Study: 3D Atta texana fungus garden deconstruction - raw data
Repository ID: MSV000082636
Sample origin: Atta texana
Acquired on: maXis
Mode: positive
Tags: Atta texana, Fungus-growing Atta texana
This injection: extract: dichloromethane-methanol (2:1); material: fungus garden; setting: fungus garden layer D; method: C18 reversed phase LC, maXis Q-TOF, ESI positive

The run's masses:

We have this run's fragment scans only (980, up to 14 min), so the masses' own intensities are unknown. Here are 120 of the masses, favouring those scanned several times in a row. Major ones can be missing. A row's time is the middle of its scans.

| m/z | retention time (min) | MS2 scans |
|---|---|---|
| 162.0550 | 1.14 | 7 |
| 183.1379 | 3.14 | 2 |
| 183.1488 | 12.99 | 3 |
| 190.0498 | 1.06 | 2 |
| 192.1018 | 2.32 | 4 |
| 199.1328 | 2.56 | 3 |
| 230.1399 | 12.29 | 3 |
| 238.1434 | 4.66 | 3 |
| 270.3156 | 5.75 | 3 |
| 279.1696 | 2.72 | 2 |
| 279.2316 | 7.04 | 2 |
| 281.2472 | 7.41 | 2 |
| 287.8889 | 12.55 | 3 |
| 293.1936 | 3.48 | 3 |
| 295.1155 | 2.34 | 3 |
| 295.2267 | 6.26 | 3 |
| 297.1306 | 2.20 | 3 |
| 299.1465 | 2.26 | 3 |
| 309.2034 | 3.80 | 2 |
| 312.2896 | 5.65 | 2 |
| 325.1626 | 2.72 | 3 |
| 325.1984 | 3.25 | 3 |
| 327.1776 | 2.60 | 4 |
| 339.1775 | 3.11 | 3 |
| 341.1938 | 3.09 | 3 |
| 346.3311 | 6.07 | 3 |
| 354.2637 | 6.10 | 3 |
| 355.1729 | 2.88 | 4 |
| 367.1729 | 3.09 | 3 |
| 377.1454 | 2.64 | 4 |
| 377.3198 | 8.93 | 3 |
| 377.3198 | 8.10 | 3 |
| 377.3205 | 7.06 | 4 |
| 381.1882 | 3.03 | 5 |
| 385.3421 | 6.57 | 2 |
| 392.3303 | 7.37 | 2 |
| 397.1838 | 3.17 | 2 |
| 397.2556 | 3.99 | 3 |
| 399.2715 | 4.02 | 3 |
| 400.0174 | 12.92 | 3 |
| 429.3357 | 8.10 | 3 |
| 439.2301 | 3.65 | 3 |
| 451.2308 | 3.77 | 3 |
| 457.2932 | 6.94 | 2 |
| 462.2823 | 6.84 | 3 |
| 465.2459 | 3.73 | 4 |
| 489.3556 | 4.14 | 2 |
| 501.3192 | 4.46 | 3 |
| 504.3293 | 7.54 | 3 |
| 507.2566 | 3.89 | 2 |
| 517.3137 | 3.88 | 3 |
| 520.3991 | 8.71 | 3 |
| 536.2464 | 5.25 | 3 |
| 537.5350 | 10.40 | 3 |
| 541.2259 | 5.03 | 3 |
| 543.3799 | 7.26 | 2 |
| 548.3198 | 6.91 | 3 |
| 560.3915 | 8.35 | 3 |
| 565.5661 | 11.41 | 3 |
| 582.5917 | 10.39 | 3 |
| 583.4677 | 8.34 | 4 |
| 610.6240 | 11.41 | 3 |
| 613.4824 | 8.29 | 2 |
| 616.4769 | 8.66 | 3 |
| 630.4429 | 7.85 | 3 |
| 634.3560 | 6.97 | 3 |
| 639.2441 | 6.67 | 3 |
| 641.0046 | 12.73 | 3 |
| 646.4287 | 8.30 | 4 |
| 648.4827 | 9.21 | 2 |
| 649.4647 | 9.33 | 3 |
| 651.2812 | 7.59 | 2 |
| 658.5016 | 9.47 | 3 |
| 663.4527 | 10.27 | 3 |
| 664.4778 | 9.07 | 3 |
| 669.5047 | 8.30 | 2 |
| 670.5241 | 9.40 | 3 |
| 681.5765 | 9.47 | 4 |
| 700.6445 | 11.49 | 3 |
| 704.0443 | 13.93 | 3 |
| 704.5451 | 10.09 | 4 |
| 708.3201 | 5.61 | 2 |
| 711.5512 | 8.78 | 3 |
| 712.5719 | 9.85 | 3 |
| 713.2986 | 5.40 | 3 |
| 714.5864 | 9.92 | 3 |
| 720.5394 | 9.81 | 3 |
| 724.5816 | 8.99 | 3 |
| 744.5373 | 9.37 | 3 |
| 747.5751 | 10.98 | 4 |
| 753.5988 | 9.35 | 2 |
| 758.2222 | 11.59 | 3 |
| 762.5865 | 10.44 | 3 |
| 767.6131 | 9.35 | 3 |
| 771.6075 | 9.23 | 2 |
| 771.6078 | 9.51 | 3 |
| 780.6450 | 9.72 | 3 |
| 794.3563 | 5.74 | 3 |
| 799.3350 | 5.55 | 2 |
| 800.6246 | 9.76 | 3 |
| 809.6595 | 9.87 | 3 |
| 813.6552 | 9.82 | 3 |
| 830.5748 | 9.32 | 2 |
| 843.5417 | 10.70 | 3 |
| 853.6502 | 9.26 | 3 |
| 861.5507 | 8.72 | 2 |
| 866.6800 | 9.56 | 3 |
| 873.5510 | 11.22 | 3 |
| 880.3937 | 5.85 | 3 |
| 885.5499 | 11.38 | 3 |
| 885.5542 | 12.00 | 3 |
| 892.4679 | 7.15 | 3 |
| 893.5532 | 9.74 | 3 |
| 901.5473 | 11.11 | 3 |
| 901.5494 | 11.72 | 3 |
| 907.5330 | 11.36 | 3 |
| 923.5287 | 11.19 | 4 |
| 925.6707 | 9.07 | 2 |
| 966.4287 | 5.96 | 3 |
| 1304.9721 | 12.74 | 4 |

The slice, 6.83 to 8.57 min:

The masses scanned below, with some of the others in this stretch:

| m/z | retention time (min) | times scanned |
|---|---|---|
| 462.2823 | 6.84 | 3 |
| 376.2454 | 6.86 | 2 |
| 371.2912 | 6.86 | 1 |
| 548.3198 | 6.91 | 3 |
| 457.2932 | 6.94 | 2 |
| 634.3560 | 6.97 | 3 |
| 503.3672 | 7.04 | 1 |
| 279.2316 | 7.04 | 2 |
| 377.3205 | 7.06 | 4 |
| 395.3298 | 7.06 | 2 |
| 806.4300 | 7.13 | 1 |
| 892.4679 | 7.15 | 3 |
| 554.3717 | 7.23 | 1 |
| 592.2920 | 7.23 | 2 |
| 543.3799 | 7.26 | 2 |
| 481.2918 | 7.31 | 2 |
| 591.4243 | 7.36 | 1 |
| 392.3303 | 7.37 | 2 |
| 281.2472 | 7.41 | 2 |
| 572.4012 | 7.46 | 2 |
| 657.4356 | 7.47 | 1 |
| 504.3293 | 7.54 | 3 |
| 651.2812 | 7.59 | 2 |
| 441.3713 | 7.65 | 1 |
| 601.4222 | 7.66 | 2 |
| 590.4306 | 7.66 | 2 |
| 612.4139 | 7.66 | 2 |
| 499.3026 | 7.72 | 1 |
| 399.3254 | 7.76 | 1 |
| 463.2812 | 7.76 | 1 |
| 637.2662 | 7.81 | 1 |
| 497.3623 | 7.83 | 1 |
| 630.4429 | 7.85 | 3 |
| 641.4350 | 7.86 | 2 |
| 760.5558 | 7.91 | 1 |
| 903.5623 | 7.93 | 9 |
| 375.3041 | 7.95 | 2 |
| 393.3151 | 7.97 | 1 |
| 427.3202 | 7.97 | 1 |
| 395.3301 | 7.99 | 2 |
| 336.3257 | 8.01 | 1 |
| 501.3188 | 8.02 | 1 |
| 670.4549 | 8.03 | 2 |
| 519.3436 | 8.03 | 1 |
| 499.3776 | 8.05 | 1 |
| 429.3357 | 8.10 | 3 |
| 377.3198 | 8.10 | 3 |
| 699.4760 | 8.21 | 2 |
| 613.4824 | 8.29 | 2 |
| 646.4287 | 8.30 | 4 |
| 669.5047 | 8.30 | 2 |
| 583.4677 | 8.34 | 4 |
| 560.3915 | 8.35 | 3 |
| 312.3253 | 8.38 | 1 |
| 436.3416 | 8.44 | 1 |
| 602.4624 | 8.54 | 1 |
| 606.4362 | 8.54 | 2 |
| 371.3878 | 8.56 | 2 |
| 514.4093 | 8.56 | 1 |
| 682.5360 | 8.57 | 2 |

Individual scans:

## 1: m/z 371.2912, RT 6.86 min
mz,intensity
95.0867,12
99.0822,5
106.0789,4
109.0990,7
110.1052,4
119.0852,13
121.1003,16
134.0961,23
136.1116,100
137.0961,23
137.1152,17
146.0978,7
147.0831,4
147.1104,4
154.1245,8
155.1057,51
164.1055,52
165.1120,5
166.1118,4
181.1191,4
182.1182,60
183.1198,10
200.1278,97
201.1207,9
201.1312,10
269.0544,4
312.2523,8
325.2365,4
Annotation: Ion C20H39N2O4+, likely [M+NH4]+ of C20H35NO4; structure open.

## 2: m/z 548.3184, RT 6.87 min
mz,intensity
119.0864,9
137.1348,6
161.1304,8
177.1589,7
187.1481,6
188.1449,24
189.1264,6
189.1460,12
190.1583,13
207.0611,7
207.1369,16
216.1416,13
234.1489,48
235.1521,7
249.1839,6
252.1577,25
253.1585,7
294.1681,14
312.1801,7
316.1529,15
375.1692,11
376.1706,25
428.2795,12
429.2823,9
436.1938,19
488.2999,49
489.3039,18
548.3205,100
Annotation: Ion C28H47NNaO8+, likely [M+Na]+ of C28H47NO8; structure open. Class: Carboxylic acids and derivatives.

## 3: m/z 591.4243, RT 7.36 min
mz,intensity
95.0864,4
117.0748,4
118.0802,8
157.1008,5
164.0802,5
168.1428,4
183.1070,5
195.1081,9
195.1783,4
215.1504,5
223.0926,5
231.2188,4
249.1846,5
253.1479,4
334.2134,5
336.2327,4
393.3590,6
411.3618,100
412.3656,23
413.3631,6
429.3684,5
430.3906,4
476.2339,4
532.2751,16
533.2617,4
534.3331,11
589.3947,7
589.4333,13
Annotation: The ion is C35H59O7+.

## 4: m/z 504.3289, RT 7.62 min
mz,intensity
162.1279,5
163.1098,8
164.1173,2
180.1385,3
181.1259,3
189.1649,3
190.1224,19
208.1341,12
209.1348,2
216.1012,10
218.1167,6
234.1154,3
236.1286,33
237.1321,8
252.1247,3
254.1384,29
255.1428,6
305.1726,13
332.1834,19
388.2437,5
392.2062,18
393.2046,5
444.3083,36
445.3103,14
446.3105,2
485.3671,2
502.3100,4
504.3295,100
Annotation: Best ion formula, uncertain: C27H47NNaO6+.

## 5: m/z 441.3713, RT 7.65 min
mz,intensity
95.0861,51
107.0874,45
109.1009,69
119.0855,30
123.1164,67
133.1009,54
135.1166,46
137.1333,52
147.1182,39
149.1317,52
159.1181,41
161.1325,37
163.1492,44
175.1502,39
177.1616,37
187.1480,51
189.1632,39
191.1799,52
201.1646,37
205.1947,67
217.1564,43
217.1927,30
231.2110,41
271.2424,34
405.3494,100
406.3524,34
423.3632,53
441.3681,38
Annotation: Assigned product ions: 205.1947 C15H25+, 123.1164 C9H15+, 109.1009 C8H13+. Ion C30H49O2+, likely [M+H]+ of C30H48O2; structure open. Class: Prenol lipids.

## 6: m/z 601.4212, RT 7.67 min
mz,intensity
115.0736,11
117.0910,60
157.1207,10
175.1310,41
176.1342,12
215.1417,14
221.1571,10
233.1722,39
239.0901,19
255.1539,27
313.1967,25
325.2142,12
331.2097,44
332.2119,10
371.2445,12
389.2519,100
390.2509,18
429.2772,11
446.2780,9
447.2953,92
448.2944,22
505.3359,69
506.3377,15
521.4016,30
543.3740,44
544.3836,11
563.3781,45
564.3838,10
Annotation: Best ion formula, uncertain: C40H57O4+. This scan alone may not settle the call. Some main peaks are unassigned, so the spectrum may be mixed.

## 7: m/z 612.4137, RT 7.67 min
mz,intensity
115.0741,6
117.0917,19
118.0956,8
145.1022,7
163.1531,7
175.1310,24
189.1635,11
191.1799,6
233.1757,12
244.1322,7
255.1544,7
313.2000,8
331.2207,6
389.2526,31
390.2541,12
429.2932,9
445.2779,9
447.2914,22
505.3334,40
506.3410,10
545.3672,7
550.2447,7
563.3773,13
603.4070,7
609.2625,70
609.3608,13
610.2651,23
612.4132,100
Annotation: Fragments with one fitting formula: 117.0917 C6H13O2+.

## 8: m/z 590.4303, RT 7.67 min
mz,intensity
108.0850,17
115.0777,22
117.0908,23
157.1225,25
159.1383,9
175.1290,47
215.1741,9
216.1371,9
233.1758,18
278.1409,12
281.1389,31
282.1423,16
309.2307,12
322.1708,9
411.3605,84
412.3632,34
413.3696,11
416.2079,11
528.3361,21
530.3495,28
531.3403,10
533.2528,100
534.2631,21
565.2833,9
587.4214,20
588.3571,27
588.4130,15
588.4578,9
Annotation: Fragments with one fitting formula: 159.1383 C9H19O2+, 157.1225 C9H17O2+.

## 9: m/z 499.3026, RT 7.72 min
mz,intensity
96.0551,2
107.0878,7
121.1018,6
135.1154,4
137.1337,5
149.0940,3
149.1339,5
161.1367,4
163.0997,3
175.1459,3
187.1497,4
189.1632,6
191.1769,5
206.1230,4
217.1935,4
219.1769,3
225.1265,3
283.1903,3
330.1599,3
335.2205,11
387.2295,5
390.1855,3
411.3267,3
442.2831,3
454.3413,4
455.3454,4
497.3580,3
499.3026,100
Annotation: Best ion formula, uncertain: C28H44NaO6+.

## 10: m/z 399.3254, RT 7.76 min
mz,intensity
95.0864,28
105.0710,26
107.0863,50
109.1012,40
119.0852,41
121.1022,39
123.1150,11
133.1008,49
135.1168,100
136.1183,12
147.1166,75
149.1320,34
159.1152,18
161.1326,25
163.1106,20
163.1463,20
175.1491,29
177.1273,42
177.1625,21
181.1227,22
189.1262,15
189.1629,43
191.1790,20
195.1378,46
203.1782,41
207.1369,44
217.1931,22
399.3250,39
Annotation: Best ion formula, uncertain: C27H43O2+.

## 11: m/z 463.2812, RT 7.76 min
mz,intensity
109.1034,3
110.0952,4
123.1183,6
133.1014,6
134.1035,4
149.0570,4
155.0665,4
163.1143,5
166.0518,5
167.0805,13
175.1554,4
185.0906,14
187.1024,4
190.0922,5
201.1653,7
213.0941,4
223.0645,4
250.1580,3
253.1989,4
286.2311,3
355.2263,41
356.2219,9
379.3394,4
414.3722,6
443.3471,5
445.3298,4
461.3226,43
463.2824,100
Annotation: Best ion formula, uncertain: C28H40NaO4+. This scan alone may not settle the call.

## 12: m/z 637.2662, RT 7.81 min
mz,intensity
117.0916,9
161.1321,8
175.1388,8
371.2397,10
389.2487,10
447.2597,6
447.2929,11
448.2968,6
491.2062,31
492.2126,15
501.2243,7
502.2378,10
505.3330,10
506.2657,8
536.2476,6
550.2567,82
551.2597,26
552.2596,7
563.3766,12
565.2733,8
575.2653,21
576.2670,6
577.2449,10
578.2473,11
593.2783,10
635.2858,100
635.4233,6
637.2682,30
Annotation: Neutral losses: C2H4O2 to 577.2449. Fragments with one fitting formula: 161.1321 C12H17+, 117.0916 C6H13O2+.

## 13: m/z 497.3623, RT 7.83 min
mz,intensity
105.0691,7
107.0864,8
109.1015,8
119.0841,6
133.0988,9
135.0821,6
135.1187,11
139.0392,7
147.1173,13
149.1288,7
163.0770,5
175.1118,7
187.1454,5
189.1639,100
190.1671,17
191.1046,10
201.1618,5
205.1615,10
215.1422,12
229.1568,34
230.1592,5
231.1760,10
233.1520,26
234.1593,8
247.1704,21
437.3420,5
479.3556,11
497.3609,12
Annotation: The ion is C32H49O4+. This scan alone may not settle the call.

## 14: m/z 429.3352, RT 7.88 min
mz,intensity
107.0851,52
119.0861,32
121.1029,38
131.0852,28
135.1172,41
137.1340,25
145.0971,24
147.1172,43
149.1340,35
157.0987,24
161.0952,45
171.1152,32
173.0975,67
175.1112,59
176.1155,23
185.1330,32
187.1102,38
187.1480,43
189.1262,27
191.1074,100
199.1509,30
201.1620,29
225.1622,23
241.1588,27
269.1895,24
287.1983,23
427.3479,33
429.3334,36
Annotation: Ion C28H45O3+, likely [M+H]+ of C28H44O3; structure open.

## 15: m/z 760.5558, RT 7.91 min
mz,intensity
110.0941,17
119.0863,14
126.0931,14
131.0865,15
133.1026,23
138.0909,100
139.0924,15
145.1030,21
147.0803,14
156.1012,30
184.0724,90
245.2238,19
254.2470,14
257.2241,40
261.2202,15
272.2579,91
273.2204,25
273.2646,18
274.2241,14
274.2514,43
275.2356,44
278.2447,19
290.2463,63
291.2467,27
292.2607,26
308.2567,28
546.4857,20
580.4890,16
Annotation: Fragments with one fitting formula: 119.0863 C9H11+.

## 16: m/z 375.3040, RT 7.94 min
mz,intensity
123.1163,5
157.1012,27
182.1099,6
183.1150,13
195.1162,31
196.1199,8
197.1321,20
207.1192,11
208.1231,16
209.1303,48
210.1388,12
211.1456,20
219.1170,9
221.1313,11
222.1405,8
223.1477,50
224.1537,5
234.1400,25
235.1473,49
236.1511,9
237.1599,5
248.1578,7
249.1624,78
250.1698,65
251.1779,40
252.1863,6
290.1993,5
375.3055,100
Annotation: Best ion formula, uncertain: C28H39+. This scan alone may not settle the call.

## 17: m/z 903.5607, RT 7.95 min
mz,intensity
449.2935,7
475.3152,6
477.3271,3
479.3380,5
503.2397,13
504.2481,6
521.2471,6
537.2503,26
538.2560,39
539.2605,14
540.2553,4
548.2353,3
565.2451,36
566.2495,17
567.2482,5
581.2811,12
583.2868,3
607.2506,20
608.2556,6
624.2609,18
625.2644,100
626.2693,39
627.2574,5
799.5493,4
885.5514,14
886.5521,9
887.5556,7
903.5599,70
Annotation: Best ion formula, uncertain: C55H75N4O7+. This scan alone may not settle the call.
Candidates for C55H74N4O7 [M+H]+, with the chance of each: 0.10 C=Cc1c(C)c2cc3nc(c4c5nc(cc6[nH]c(cc1[nH]2)c(C)c6CC)C(C)=C5C(=O)OC4(O)C(=O)OC)C(CCC(=O)OCC=C(C)CCCC(C)CCCC(C)CCCC(C)C)C3C; 0.05 C=Cc1c(C)c2cc3nc(c4c5nc(cc6[nH]c(cc1[nH]2)c(C)c6CC)C(C)=C5C1(O)OOC41C(=O)OC)C(CCC(=O)OCC=C(C)CCCC(C)CCCC(C)CCCC(C)C)C3C; 0.85 other

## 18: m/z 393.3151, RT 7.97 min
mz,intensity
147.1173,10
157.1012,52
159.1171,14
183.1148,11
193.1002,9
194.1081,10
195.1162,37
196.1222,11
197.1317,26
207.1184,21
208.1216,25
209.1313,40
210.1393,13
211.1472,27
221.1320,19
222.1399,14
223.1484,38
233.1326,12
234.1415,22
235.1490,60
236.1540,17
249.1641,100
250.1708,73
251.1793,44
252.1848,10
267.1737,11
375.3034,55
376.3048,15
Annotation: Peaks explained: 375.3034 C28H39+, 249.1641 C19H21+, 235.1490 C18H19+. Best ion formula, uncertain: C28H41O+.

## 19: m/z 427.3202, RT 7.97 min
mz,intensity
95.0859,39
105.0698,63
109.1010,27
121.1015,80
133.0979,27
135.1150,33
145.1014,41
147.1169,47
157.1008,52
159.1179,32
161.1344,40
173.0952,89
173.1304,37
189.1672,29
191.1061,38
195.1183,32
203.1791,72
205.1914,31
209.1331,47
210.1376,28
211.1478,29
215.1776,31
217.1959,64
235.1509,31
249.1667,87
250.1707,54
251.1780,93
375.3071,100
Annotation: Assigned ions: 217.1959 C16H25+, 203.1791 C15H23+, 121.1015 C9H13+, 105.0698 C8H9+. Best ion formula, uncertain: C28H43O3+.

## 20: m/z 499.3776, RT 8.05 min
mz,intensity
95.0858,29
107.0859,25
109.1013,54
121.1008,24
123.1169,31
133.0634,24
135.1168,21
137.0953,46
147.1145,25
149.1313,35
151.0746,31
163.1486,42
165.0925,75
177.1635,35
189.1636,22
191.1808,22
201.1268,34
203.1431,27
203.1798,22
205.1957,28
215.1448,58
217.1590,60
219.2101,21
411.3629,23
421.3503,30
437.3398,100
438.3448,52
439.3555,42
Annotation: The ion is C32H51O4+.

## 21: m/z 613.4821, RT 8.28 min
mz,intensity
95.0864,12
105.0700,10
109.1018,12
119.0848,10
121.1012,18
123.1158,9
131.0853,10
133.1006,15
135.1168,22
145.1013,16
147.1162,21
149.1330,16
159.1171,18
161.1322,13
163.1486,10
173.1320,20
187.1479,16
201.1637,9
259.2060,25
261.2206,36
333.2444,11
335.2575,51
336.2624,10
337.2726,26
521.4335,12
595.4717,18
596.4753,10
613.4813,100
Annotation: Fragment formulas: 335.2575 C21H35O3+, 261.2206 C18H29O+. Ion C39H65O5+, likely [M+H]+ of C39H64O5; structure open.

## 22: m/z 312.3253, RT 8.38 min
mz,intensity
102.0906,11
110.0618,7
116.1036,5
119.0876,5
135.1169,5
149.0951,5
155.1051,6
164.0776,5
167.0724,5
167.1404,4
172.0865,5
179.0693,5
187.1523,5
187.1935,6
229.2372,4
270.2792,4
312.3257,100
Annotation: Best ion formula, uncertain: C20H42NO+.

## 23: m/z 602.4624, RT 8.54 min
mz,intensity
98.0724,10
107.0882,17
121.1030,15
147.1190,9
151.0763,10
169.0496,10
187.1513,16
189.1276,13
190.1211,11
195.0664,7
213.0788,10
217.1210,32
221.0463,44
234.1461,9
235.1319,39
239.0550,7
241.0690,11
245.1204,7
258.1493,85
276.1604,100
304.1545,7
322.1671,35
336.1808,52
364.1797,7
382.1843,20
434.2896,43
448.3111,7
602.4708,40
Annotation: Fragments with one fitting formula: 151.0763 C9H11O2+.

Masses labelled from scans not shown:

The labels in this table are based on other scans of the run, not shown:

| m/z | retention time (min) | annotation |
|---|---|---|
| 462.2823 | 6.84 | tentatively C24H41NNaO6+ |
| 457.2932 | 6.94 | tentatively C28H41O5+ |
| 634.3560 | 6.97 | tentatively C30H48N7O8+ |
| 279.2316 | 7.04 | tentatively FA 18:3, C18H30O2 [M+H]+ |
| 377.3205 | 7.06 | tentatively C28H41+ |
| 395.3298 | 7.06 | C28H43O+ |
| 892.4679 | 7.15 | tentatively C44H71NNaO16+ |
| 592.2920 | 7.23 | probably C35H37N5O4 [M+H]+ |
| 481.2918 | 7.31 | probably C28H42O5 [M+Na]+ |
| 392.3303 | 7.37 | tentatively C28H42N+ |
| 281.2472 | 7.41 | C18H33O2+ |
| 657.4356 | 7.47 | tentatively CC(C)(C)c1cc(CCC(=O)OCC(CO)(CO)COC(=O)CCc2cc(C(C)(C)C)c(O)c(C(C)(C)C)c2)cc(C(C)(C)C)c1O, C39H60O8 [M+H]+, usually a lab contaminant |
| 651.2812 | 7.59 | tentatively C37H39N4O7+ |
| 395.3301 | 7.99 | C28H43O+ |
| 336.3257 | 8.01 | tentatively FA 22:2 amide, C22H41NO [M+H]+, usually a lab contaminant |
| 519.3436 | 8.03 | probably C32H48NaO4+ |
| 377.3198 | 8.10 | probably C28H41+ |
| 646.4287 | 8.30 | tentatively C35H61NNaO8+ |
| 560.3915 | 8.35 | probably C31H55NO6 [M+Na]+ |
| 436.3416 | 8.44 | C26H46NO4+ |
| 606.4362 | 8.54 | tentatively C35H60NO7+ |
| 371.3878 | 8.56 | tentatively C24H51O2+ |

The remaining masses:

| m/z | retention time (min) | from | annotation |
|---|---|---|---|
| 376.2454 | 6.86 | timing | probably [M+Na]+ of the molecule that gives 371.2912 (C20H35NO4) |
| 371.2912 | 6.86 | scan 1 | probably C20H35NO4 [M+NH4]+ |
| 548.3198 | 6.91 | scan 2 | probably C28H47NO8 [M+Na]+ |
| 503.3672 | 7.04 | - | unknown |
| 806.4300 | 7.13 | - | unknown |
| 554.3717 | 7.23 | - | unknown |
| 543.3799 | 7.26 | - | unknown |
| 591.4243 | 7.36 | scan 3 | C35H59O7+ |
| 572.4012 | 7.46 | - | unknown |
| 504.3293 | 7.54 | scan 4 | tentatively C27H47NNaO6+ |
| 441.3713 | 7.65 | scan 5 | probably C30H48O2 [M+H]+ |
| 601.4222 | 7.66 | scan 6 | tentatively C40H57O4+ (the spectrum may be mixed) |
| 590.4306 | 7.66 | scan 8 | unknown |
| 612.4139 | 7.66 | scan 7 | unknown |
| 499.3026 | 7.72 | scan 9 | tentatively C28H44NaO6+ |
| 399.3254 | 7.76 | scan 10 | tentatively C27H43O2+ |
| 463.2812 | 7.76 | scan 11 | tentatively C28H40NaO4+ |
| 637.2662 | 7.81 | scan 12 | unknown |
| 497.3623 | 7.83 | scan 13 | probably C32H49O4+ |
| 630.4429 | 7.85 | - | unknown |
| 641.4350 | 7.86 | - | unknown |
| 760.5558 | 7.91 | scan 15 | unknown |
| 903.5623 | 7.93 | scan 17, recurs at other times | tentatively C55H75N4O7+ (perhaps background, or a peak's tail) |
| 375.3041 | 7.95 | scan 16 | tentatively C28H39+ |
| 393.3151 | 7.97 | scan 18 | tentatively C28H41O+ |
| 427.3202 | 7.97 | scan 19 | tentatively C28H43O3+ |
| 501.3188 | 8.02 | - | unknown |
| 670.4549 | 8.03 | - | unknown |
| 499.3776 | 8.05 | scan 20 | C32H51O4+ |
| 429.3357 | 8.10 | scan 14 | probably C28H44O3 [M+H]+ |
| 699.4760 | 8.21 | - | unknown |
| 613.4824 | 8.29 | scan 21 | probably C39H64O5 [M+H]+ |
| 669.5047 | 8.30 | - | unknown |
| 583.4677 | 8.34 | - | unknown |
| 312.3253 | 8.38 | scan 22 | tentatively C20H42NO+ |
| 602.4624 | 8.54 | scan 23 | unknown |
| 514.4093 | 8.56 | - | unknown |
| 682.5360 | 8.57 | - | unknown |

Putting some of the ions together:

- At 6.86 min, 2 masses probably come from one molecule, C20H35NO4: 371.2912 [M+NH4]+ and 376.2454 [M+Na]+.